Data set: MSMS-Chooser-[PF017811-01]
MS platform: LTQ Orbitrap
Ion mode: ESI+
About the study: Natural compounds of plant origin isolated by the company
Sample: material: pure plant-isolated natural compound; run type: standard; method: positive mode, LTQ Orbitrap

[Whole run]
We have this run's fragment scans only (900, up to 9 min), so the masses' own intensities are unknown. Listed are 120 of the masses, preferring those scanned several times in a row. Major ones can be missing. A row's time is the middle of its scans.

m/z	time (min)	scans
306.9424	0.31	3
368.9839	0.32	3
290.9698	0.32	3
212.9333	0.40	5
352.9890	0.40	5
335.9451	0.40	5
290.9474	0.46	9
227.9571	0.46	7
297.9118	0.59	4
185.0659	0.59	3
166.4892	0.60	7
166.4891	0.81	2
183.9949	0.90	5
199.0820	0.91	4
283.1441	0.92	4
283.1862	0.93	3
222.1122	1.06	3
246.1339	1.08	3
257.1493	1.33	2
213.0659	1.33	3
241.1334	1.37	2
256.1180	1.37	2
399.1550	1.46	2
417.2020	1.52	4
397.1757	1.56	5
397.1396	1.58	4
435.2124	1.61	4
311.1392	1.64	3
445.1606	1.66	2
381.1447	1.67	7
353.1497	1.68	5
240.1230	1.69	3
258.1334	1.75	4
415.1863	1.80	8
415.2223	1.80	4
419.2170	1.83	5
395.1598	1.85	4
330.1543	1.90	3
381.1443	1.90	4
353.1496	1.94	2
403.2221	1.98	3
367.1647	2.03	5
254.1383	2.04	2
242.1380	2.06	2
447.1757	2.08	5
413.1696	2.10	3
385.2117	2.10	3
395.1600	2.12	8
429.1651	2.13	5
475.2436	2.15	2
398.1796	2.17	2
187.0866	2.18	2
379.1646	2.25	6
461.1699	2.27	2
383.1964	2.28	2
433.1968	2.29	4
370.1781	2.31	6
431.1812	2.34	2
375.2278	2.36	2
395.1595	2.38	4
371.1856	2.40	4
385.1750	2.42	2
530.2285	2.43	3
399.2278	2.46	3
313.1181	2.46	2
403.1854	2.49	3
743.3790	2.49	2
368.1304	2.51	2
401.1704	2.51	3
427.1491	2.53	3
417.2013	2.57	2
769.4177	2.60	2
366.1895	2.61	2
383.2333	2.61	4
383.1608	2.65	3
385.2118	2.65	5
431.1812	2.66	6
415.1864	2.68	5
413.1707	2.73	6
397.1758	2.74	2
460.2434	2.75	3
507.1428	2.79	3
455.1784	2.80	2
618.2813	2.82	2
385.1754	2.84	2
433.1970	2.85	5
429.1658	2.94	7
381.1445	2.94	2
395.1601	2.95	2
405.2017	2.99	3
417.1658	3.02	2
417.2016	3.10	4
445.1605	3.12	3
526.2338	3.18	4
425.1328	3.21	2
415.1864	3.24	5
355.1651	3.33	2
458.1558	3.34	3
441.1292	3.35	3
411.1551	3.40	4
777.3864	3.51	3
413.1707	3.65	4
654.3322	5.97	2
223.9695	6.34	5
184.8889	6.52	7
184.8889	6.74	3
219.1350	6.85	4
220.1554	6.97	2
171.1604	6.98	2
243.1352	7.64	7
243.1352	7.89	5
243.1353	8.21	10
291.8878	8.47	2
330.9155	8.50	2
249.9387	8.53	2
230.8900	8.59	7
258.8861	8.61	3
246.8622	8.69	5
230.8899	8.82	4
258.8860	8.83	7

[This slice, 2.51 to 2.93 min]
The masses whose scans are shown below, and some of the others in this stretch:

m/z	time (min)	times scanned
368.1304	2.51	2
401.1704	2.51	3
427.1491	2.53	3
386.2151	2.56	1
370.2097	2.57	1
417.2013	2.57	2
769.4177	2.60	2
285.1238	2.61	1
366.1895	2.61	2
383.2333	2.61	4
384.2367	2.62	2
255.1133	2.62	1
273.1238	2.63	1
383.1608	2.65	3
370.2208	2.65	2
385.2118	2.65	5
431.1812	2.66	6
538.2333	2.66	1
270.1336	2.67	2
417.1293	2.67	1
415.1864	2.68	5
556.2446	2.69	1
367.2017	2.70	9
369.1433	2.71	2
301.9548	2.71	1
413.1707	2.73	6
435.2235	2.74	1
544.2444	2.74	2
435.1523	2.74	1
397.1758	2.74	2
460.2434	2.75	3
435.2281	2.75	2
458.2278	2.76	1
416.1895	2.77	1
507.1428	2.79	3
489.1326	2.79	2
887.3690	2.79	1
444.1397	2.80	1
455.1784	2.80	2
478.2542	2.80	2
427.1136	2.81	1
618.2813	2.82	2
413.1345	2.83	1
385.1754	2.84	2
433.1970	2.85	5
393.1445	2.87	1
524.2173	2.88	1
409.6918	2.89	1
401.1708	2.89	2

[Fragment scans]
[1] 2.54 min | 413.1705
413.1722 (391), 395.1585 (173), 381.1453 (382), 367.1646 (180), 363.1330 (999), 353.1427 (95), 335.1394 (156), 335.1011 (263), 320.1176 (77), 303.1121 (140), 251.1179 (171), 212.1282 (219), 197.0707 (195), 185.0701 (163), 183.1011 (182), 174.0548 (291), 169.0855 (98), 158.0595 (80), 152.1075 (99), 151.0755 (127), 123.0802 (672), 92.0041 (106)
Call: Composition C22H25N2O6+; not identified further.
Assigned peaks: 413.1722 C22H25N2O6+ (precursor); 395.1585 C22H23N2O5+ loss of H2O; 381.1453 C21H21N2O5+ loss of CH4O; 367.1646 C21H23N2O4+ loss of CH2O2; 363.1330 C21H19N2O4+; 335.1394 C20H19N2O3+ loss of C2H6O3; 335.1011 C19H15N2O4+; 303.1121 C19H15N2O2+; 251.1179 C16H15N2O+; 212.1282 C11H18NO3+; 197.0707 C12H9N2O+; 185.0701 C11H9N2O+; 183.1011 C10H15O3+; 174.0548 C10H8NO2+; 169.0855 C9H13O3+; 158.0595 C10H8NO+; 152.1075 C9H14NO+; 151.0755 C9H11O2+; 123.0802 C8H11O+

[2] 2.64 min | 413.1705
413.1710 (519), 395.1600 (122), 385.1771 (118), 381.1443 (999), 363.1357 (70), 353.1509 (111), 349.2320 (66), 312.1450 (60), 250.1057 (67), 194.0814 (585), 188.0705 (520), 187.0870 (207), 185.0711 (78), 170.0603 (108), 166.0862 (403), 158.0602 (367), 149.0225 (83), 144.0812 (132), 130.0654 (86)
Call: Composition C22H25N2O6+; not identified further.
Assigned peaks: 413.1710 C22H25N2O6+ (precursor); 395.1600 C22H23N2O5+ loss of H2O; 385.1771 C21H25N2O5+ loss of CO; 381.1443 C21H21N2O5+ loss of CH4O; 353.1509 C20H21N2O4+ loss of C2H4O2; 194.0814 C10H12NO3+; 188.0705 C11H10NO2+; 187.0870 C11H11N2O+; 185.0711 C11H9N2O+; 170.0603 C11H8NO+; 166.0862 C9H12NO2+; 158.0602 C10H8NO+; 149.0225 C8H5O3+; 144.0812 C10H10N+; 130.0654 C9H8N+

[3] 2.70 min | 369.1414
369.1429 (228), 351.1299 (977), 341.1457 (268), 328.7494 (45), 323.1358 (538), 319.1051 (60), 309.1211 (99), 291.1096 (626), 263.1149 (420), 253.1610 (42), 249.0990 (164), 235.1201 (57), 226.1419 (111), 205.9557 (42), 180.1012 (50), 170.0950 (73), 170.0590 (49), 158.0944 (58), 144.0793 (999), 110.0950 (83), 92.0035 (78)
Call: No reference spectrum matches. No formula scored well. Losses from the precursor: H2O to 351.1299, CO to 341.1457, CH2O2 to 323.1358.

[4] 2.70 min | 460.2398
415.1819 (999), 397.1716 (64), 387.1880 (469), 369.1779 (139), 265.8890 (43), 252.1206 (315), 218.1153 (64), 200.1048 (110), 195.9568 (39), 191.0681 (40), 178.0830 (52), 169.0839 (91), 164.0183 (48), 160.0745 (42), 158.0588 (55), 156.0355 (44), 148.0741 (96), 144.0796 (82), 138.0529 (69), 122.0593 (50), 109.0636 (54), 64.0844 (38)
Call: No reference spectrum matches. No formula scored well. Losses from the precursor: C2H7N to 415.1819, C3H9NO2 to 369.1779.

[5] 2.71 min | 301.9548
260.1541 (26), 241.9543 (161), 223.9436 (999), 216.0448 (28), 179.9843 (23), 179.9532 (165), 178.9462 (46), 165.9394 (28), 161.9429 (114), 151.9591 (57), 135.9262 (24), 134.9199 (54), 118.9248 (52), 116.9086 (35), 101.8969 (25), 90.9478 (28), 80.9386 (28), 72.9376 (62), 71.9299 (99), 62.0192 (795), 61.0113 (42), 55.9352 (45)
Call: Reads as inorganic or metal-containing ion.

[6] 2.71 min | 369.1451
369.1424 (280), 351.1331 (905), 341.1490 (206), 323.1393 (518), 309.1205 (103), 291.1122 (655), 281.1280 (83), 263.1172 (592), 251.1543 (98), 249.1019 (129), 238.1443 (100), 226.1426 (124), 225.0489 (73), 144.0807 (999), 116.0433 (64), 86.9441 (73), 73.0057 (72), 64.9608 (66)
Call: Likely formula C20H20N2O5 ([M+H]+, ion C20H21N2O5+).
Assigned peaks: 369.1424 C20H21N2O5+ (precursor); 351.1331 C20H19N2O4+ loss of H2O; 341.1490 C19H21N2O4+ loss of CO; 323.1393 C19H19N2O3+ loss of CH2O2; 291.1122 C18H15N2O2+ loss of C2H6O3; 281.1280 C17H17N2O2+ loss of C3H4O3; 263.1172 C17H15N2O+; 251.1543 C17H19N2+; 249.1019 C16H13N2O+; 144.0807 C10H10N+

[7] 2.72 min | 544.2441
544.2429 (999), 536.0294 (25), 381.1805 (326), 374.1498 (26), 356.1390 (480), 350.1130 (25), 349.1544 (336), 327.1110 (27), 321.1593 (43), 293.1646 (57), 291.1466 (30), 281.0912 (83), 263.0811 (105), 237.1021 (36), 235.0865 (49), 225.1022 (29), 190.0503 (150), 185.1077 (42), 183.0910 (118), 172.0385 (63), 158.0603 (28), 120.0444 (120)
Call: Ion formula probably C31H34N3O6+.
Assigned peaks: 544.2429 C31H34N3O6+ (precursor); 381.1805 C22H25N2O4+; 374.1498 C22H20N3O3+; 356.1390 C22H18N3O2+; 350.1130 C19H16N3O4+; 349.1544 C21H21N2O3+; 327.1110 C21H15N2O2+; 321.1593 C20H21N2O2+; 293.1646 C19H21N2O+; 281.0912 C16H13N2O3+; 263.0811 C16H11N2O2+; 237.1021 C15H13N2O+; 235.0865 C15H11N2O+; 225.1022 C14H13N2O+; 190.0503 C10H8NO3+; 185.1077 C12H13N2+; 183.0910 C12H11N2+; 172.0385 C10H6NO2+; 158.0603 C10H8NO+; 120.0444 C7H6NO+

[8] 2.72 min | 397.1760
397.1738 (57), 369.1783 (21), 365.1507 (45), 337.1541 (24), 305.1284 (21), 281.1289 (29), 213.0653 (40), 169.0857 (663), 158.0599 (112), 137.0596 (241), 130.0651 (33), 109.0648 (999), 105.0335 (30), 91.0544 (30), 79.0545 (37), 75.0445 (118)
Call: Likely formula C22H24N2O5 ([M+H]+, ion C22H25N2O5+).
Assigned peaks: 397.1738 C22H25N2O5+ (precursor); 365.1507 C21H21N2O4+ loss of CH4O; 213.0653 C12H9N2O2+; 169.0857 C9H13O3+; 158.0599 C10H8NO+; 137.0596 C8H9O2+; 109.0648 C7H9O+; 75.0445 C3H7O2+

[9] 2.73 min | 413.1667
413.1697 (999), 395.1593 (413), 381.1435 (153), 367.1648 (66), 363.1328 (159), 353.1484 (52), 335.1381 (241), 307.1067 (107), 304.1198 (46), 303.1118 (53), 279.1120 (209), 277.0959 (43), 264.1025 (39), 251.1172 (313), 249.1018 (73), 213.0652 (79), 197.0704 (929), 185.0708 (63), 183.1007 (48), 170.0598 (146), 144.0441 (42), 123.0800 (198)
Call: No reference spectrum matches. Formula candidates: C20H24F3N2O4+ 0.79. If right, neutral C20H23F3N2O4, [M+H]+. If C20H24F3N2O4+: assigned product ions: 395.1593 C20H22F3N2O3+, 381.1435 C19H20F3N2O3+, 363.1328 C19H18F3N2O2+, 353.1484 C18H20F3N2O2+, 335.1381 C18H18F3N2O+, 307.1067 C16H14F3N2O+, 303.1118 C17H14F3N2+, 279.1120 C17H15N2O2+, 277.0959 C15H12F3N2+, 213.0652 C12H9N2O2+, 197.0704 C12H9N2O+, 185.0708 C11H9N2O+, 183.1007 C10H15O3+, 170.0598 C11H8NO+, 144.0441 C9H6NO+, 123.0800 C8H11O+.

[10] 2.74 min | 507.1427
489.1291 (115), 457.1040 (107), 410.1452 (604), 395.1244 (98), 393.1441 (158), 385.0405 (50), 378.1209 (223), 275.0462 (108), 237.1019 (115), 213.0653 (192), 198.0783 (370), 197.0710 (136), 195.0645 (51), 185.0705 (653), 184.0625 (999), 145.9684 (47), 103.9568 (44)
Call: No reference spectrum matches. Formula candidates: C23H27N2O9S+ 0.44.

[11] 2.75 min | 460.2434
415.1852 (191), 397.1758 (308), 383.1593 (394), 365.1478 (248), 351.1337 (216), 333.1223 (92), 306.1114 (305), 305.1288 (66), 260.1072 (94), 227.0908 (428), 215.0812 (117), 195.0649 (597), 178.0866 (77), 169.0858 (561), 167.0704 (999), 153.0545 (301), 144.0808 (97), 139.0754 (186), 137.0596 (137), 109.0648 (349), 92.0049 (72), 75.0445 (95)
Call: Ion formula probably C24H34N3O6+.
Assigned peaks: 415.1852 C22H27N2O6+ loss of C2H7N; 397.1758 C22H25N2O5+; 383.1593 C21H23N2O5+; 365.1478 C21H21N2O4+; 227.0908 C11H15O5+; 215.0812 C12H11N2O2+; 195.0649 C10H11O4+; 178.0866 C10H12NO2+; 169.0858 C9H13O3+; 167.0704 C9H11O3+; 153.0545 C8H9O3+; 144.0808 C10H10N+; 139.0754 C8H11O2+; 137.0596 C8H9O2+; 109.0648 C7H9O+; 75.0445 C3H7O2+

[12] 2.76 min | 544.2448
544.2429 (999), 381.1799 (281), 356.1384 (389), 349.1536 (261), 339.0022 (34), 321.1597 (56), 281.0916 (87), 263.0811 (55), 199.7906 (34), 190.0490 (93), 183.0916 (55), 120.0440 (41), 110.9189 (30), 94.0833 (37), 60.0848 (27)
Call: Ion formula probably C31H34N3O6+.
Assigned peaks: 544.2429 C31H34N3O6+ (precursor); 381.1799 C22H25N2O4+; 356.1384 C22H18N3O2+; 349.1536 C21H21N2O3+; 321.1597 C20H21N2O2+; 281.0916 C16H13N2O3+; 263.0811 C16H11N2O2+; 190.0490 C10H8NO3+; 183.0916 C12H11N2+; 120.0440 C7H6NO+

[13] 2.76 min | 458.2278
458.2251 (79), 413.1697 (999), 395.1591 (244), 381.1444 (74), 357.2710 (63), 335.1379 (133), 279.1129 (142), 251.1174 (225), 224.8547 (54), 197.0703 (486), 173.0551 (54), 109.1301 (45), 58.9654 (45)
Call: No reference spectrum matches. Formula candidates: C24H32N3O6+ 0.36. Losses from the precursor: C2H7N to 413.1697. By mass alone: 173.0551 C6H9N2O4+.

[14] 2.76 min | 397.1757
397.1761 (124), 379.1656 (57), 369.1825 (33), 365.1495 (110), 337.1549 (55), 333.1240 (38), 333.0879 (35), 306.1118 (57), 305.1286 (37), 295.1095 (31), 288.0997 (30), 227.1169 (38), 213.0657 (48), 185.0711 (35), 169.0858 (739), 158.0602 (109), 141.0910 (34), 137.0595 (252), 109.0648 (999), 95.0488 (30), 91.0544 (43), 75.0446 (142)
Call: Composition C22H25N2O5+; not identified further.
Assigned peaks: 397.1761 C22H25N2O5+ (precursor); 379.1656 C22H23N2O4+ loss of H2O; 365.1495 C21H21N2O4+ loss of CH4O; 337.1549 C20H21N2O3+ loss of C2H4O2; 306.1118 C19H16NO3+ loss of C3H9NO2; 213.0657 C12H9N2O2+; 169.0858 C9H13O3+; 158.0602 C10H8NO+; 137.0595 C8H9O2+; 109.0648 C7H9O+; 91.0544 C7H7+; 75.0446 C3H7O2+

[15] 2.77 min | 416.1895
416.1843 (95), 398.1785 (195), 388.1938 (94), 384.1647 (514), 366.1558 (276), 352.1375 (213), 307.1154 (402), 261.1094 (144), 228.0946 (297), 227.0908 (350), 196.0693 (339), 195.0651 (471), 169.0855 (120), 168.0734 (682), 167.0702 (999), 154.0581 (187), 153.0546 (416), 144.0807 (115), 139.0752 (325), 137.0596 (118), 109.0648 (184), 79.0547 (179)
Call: Likely formula C22H26N2O6 ([M+H]+, ion C22H27N2O6+). What was isolated is the M+1 isotope of that ion.

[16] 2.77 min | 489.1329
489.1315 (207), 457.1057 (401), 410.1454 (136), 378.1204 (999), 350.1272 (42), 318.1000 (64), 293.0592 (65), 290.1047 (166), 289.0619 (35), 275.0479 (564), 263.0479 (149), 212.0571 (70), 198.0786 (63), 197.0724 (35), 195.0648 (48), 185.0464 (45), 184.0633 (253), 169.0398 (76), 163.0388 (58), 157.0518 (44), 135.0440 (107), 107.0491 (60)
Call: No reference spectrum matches. Formula candidates: C23H25N2O8S+ 0.23. Losses from the precursor: CH4O to 457.1057. By mass alone: 107.0491 C7H7O+.

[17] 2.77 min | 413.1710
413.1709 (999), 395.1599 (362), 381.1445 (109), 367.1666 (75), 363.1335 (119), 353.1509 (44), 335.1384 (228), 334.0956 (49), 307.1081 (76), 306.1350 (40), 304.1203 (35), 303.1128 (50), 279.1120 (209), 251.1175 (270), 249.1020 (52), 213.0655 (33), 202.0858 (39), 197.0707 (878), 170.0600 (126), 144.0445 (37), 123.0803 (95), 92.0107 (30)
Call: Ion formula probably C22H25N2O6+. A better scan would help confirm this.
Assigned peaks: 413.1709 C22H25N2O6+ (precursor); 395.1599 C22H23N2O5+ loss of H2O; 381.1445 C21H21N2O5+ loss of CH4O; 367.1666 C21H23N2O4+ loss of CH2O2; 363.1335 C21H19N2O4+; 353.1509 C20H21N2O4+ loss of C2H4O2; 335.1384 C20H19N2O3+ loss of C2H6O3; 307.1081 C18H15N2O3+; 306.1350 C16H20NO5+; 303.1128 C19H15N2O2+; 279.1120 C17H15N2O2+; 251.1175 C16H15N2O+; 249.1020 C16H13N2O+; 202.0858 C12H12NO2+; 197.0707 C12H9N2O+; 170.0600 C11H8NO+; 144.0445 C9H6NO+; 123.0803 C8H11O+

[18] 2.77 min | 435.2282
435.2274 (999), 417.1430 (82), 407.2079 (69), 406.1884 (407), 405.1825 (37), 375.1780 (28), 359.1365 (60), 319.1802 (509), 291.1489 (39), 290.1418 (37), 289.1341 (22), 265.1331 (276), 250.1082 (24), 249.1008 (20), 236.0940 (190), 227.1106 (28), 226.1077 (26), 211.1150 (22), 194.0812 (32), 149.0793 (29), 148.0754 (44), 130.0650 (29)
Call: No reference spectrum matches. Formula candidates: C26H31N2O4+ 0.62. If right, neutral C26H30N2O4, [M+H]+. If C26H31N2O4+: assigned product ions: 405.1825 C24H25N2O4+, 319.1802 C21H23N2O+, 291.1489 C19H19N2O+, 289.1341 C19H17N2O+, 265.1331 C17H17N2O+, 250.1082 C13H16NO4+, 226.1077 C11H16NO4+, 194.0812 C10H12NO3+, 148.0754 C9H10NO+, 130.0650 C9H8N+.

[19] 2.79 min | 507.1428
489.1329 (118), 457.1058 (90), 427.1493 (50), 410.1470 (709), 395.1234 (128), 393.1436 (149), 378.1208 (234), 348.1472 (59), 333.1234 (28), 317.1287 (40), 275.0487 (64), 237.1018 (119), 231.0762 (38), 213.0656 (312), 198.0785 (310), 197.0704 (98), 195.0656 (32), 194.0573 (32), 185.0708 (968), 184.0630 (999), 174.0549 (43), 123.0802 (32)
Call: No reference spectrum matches. Formula candidates: C23H27N2O9S+ 0.45. Losses from the precursor: H2O to 489.1329.

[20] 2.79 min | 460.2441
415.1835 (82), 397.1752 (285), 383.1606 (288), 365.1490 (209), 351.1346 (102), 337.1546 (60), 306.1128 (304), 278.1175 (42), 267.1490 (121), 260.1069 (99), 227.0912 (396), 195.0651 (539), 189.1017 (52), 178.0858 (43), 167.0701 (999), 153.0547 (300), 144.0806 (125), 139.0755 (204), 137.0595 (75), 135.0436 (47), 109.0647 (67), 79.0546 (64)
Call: Ion formula probably C24H34N3O6+.
Assigned peaks: 397.1752 C22H25N2O5+; 383.1606 C21H23N2O5+; 365.1490 C21H21N2O4+; 267.1490 C17H19N2O+; 227.0912 C11H15O5+; 195.0651 C10H11O4+; 189.1017 C11H13N2O+; 178.0858 C10H12NO2+; 167.0701 C9H11O3+; 153.0547 C8H9O3+; 144.0806 C10H10N+; 139.0755 C8H11O2+; 137.0595 C8H9O2+; 135.0436 C8H7O2+; 109.0647 C7H9O+; 79.0546 C6H7+

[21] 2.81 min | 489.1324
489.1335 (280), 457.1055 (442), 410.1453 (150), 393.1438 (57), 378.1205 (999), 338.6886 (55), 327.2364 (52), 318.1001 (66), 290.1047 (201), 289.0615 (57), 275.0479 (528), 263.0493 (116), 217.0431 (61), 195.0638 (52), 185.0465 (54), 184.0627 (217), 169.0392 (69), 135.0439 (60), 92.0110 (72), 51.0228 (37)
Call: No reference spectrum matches. Formula candidates: C23H25N2O8S+ 0.27. Losses from the precursor: CH4O to 457.1055.

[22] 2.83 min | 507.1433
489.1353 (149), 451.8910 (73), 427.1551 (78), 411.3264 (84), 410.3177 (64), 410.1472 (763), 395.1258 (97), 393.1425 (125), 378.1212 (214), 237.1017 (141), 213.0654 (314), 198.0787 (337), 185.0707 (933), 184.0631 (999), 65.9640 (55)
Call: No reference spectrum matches. Formula candidates: C23H27N2O9S+ 0.22.

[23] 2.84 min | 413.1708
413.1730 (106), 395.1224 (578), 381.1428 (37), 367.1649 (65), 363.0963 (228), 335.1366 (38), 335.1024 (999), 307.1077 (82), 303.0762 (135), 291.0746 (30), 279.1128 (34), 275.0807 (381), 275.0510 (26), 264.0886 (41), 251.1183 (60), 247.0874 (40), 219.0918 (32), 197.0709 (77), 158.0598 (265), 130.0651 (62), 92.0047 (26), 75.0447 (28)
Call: Ion formula probably C22H25N2O6+.

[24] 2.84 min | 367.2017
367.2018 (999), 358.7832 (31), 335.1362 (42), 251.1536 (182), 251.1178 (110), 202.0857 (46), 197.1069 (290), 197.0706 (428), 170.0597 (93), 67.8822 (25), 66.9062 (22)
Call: Composition C22H27N2O3+; not identified further.
Assigned peaks: 367.2018 C22H27N2O3+ (precursor); 251.1536 C17H19N2+; 251.1178 C16H15N2O+; 202.0857 C12H12NO2+; 197.1069 C13H13N2+; 197.0706 C12H9N2O+; 170.0597 C11H8NO+

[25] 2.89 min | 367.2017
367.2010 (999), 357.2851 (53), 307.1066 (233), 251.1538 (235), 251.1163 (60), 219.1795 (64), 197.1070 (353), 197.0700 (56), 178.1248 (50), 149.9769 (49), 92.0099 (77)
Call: Ion formula probably C22H27N2O3+.
Assigned peaks: 367.2010 C22H27N2O3+ (precursor); 251.1538 C17H19N2+; 197.1070 C13H13N2+; 197.0700 C12H9N2O+

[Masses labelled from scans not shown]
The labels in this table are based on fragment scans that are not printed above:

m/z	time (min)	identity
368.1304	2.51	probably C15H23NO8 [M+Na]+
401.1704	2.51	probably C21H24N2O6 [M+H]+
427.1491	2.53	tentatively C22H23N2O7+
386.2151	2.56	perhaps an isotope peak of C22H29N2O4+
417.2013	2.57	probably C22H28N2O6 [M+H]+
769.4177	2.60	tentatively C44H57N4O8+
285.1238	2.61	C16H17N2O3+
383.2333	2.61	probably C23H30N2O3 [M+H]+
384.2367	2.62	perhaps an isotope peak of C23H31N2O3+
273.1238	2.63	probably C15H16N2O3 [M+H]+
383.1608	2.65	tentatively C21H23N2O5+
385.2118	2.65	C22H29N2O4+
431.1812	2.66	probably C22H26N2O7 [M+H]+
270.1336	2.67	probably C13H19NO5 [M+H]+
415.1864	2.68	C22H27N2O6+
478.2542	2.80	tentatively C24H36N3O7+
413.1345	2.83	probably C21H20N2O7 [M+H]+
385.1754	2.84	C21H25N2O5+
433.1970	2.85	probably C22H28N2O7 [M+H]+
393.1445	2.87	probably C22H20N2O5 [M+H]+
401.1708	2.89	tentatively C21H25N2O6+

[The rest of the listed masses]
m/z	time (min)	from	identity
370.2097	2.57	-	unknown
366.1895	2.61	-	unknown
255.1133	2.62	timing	probably [M+H-H2O]+ of the molecule that gives 273.1238 (C15H16N2O3)
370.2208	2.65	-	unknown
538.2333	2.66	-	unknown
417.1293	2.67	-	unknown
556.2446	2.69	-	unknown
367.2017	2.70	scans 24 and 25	C22H27N2O3+
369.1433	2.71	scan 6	probably C20H20N2O5 [M+H]+
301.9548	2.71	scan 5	probably an inorganic or metal-containing ion
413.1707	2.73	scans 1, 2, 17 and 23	C22H25N2O6+
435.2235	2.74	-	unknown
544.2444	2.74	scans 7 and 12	tentatively C31H34N3O6+
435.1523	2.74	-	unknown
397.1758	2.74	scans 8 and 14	probably C22H24N2O5 [M+H]+
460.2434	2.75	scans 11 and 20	tentatively C24H34N3O6+
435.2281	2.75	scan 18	unknown
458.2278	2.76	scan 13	unknown
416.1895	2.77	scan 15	perhaps an isotope peak of C22H27N2O6+
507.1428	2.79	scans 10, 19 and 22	unknown
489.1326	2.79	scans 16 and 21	unknown
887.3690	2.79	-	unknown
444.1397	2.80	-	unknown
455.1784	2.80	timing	probably [M+Na]+ of the molecule that gives 433.1970 (C22H28N2O7)
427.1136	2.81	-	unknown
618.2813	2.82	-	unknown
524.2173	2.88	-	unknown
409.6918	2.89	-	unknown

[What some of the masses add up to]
- At 2.63 min, 2 masses probably come from one molecule, C15H16N2O3: 273.1238 [M+H]+ and 255.1133 [M+H-H2O]+.
- At 2.85 min, 2 masses probably come from one molecule, C22H28N2O7: 433.1970 [M+H]+ and 455.1784 [M+Na]+.